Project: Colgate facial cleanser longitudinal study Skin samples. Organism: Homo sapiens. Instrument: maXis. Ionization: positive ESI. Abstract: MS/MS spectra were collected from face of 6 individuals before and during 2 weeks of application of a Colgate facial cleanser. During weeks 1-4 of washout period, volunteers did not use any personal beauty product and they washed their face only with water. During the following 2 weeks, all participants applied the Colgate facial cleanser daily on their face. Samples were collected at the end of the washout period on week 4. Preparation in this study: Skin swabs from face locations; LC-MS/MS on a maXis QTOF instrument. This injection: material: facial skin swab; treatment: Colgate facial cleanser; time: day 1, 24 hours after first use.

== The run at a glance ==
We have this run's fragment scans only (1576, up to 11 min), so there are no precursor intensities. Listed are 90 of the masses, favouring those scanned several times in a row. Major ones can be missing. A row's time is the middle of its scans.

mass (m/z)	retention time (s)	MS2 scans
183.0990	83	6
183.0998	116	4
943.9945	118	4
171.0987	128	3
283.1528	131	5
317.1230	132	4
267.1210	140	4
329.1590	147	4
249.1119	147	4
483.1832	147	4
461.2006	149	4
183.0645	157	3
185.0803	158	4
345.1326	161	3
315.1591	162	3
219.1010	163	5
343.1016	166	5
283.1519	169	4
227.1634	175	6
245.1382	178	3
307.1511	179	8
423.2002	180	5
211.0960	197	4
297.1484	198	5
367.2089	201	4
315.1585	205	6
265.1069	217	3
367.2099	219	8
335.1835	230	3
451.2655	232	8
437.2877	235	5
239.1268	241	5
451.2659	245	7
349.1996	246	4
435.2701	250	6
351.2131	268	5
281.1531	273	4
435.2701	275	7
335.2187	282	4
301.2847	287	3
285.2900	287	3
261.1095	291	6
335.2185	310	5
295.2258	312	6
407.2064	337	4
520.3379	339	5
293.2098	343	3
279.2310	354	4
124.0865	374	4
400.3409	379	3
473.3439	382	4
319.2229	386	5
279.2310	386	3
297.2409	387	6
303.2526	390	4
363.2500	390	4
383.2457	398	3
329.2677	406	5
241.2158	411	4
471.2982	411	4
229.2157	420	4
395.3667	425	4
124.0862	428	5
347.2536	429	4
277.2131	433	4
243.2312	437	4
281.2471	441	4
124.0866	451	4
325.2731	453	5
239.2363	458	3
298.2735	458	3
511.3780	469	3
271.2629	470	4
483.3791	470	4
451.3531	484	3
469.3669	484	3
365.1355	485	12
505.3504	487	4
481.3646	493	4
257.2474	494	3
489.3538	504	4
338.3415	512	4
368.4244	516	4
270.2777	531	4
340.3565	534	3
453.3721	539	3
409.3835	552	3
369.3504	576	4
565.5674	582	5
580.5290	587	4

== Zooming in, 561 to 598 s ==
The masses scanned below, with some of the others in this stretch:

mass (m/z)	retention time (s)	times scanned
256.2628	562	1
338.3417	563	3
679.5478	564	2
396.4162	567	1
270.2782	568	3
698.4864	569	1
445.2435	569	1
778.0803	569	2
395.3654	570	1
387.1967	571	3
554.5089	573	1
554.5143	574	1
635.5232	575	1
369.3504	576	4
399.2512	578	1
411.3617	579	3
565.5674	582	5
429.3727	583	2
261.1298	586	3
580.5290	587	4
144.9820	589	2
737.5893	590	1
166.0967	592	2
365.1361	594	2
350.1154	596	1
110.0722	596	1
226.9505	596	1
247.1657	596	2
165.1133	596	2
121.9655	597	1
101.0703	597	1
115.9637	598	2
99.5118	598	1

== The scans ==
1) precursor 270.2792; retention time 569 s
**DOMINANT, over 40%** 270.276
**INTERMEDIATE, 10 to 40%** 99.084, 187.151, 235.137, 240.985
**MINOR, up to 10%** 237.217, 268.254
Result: Ion formula probably C17H36NO+. A better scan would help confirm this.

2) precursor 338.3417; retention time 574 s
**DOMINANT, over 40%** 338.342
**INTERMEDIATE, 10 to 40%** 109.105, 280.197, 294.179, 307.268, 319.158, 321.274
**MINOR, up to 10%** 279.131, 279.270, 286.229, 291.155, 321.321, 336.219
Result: Ion formula probably C22H44NO+. A better scan would help confirm this.

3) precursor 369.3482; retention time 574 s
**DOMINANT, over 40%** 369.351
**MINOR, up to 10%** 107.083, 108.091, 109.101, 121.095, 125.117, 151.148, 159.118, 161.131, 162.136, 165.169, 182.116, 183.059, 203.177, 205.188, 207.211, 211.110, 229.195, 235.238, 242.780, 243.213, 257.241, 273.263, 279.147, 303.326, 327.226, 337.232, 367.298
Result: Ion formula probably C27H45+. A better scan would help confirm this.

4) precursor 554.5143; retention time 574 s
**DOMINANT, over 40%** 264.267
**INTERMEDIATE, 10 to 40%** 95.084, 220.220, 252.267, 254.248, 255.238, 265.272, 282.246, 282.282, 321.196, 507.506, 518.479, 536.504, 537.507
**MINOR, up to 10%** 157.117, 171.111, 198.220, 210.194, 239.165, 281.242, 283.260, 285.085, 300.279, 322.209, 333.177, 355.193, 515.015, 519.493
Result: Likely the lipid Cer 34:1;O3 (C34H67NO4, [M+H]+). (p = 0.75).
Assigned peaks: m/z 536.504 C34H66NO3+ (loss of H2O); m/z 264.267 C18H34N+; m/z 254.248 C16H32NO+; m/z 252.267 C17H34N+; m/z 239.165 C14H23O3+; m/z 198.220 C13H28N+; m/z 95.084 C7H11+

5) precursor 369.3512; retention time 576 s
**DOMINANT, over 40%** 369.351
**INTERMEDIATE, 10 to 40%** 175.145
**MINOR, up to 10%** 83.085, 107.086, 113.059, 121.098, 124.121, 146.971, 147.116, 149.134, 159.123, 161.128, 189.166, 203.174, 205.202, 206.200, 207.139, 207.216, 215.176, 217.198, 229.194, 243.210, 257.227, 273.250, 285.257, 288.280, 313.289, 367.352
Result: The ion is C27H45+.

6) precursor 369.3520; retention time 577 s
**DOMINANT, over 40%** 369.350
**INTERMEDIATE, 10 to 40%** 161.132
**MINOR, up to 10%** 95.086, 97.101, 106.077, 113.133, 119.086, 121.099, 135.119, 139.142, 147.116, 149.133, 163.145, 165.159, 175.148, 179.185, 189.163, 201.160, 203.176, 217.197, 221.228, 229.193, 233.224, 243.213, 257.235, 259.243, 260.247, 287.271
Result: Ion formula probably C27H45+. (p = 0.85). Likely class: Steroids and steroid derivatives.
Structure candidates, most likely first: 4% 5-beta-cholestan-3-beta,6-beta-diol, CC(C)CCCC(C)C1CCC2C3CC(O)C4CC(O)CCC4(C)C3CCC12C as [M+H-2H2O]+; 4% CCC(CC)CC(C)C1CCC2C3CC=C4CC(O)CCC4(C)C3CCC12C as [M+H-H2O]+; 3% CC(CCC(C)(C)C)C1CCC2C3CC=C4CC(O)CCC4(C)C3CCC12C as [M+H-H2O]+; 89% other
Assigned peaks: m/z 369.350 C27H45+ precursor; m/z 287.271 C21H35+ (loss of C6H10); m/z 259.243 C19H31+ (loss of C8H14); m/z 233.224 C17H29+ (loss of C10H16); m/z 189.163 C14H21+ (loss of C13H24); m/z 175.148 C13H19+ (loss of C14H26); m/z 161.132 C12H17+; m/z 149.133 C11H17+; m/z 147.116 C11H15+; m/z 119.086 C9H11+; m/z 113.133 C8H17+; m/z 97.101 C7H13+; m/z 95.086 C7H11+

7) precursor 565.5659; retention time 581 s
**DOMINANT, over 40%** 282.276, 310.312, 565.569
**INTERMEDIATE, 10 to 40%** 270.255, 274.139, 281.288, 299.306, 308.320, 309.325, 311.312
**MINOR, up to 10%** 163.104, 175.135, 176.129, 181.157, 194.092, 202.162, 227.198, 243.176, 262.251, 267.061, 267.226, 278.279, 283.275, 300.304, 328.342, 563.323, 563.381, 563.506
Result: Ion formula probably C36H73N2O2+. (p = 0.58).
Structure candidates for C36H72N2O2 [M+H]+, most likely first: 29% N-[2-(hexadecanoylamino)ethyl]octadecanamide, CCCCCCCCCCCCCCCCCC(=O)NCCNC(=O)CCCCCCCCCCCCCCC; 5% N-[4-(hexadecanoylamino)butyl]hexadecanamide, CCCCCCCCCCCCCCCC(=O)NCCCCNC(=O)CCCCCCCCCCCCCCC; 66% other
Assigned peaks: m/z 565.569 C36H73N2O2+ precursor; m/z 310.312 C20H40NO+; m/z 309.325 C20H41N2+; m/z 299.306 C18H39N2O+; m/z 283.275 C17H35N2O+; m/z 262.251 C18H32N+

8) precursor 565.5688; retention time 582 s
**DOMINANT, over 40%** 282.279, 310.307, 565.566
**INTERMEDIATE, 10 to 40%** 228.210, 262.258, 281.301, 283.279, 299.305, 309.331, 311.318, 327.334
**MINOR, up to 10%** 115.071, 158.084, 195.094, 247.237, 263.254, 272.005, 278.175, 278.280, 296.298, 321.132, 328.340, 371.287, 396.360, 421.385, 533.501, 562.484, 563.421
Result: The ion is C36H73N2O2+. A better scan would help confirm this.

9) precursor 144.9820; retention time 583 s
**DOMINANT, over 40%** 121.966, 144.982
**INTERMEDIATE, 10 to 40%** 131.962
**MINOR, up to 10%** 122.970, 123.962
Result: Likely inorganic or metal-containing ion. (p = 0.80)

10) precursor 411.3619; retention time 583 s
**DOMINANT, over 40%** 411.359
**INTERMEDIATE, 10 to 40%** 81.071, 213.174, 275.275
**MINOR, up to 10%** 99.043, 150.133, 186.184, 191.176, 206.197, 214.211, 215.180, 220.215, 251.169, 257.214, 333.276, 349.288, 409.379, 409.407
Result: Ion formula probably C29H47O+. A better scan would help confirm this.

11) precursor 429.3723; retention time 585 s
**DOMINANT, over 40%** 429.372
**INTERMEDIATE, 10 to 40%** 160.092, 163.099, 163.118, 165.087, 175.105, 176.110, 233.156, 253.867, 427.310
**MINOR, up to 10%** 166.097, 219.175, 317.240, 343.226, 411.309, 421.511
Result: The ion is C29H49O2+. A better scan would help confirm this.

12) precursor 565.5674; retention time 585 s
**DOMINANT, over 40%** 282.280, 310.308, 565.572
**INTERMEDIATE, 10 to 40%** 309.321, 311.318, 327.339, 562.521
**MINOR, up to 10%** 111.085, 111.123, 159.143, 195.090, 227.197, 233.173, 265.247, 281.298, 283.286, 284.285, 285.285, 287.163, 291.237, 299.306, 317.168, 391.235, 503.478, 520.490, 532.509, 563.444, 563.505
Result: Tentative formulas, best first: C36H73N2O2+, score 0.13. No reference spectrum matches.

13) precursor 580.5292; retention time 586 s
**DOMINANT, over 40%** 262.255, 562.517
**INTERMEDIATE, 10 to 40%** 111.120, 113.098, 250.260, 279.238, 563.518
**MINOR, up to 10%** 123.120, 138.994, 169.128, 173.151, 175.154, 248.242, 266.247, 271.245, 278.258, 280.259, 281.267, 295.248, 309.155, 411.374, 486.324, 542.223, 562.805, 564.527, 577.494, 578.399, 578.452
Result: Likely the lipid Cer 36:2;O3 (C36H69NO4, [M+H]+). (p = 0.79).
Assigned peaks: m/z 562.517 C36H68NO3+ (loss of H2O); m/z 266.247 C17H32NO+; m/z 262.255 C18H32N+

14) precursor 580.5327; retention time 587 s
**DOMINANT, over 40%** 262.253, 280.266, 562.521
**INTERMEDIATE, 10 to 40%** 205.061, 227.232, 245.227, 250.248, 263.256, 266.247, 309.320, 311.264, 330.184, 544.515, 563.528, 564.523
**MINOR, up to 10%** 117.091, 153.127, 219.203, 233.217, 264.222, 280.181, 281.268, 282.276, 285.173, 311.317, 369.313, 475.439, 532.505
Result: The ion is C36H70NO4+. A better scan would help confirm this.

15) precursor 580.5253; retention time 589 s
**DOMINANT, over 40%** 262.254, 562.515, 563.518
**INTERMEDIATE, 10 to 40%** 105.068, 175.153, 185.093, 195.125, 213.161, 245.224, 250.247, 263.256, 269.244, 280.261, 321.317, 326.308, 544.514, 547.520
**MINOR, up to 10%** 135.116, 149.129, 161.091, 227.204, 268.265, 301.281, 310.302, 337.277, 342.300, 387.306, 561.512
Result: The ion is C36H70NO4+. A better scan would help confirm this.

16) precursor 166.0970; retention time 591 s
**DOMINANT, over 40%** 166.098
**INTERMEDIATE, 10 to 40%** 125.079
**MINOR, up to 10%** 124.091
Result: Ion formula probably C8H12N3O+. A better scan would help confirm this.

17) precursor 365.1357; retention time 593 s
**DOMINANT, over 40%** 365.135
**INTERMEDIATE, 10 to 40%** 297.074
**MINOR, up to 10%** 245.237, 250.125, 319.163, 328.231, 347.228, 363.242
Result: Ion formula probably C20H22NaO5+. This ion alone may not settle the call.

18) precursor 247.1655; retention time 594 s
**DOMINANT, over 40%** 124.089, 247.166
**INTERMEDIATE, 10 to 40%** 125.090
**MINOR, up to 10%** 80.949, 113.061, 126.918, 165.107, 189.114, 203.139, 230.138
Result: The ion is C12H19N6+. A better scan would help confirm this. Much of the strong signal is not assigned to this ion.

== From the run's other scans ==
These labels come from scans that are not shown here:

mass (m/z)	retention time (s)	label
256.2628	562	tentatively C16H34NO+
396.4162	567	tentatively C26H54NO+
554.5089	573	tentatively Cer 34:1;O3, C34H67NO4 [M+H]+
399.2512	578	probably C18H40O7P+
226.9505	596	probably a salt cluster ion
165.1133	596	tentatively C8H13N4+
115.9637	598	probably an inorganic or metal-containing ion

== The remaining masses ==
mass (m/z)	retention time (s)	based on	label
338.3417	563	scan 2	tentatively C22H44NO+
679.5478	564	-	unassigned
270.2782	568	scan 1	tentatively C17H36NO+
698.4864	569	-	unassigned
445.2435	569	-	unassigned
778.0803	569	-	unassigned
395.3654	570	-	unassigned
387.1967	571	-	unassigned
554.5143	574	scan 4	likely Cer 34:1;O3, C34H67NO4 [M+H]+
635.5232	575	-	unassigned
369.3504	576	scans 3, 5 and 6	tentatively C27H45+
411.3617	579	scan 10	tentatively C29H47O+
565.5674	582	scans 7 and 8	tentatively C36H73N2O2+
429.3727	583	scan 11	probably C29H49O2+
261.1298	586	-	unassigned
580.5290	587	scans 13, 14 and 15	likely Cer 36:2;O3, C36H69NO4 [M+H]+
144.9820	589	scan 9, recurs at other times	probably an inorganic or metal-containing ion (perhaps background, or a peak's tail)
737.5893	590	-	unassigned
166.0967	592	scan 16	tentatively C8H12N3O+
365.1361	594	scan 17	tentatively C20H22NaO5+
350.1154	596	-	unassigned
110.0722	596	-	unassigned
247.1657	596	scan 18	probably C12H19N6+ (the spectrum may be mixed)
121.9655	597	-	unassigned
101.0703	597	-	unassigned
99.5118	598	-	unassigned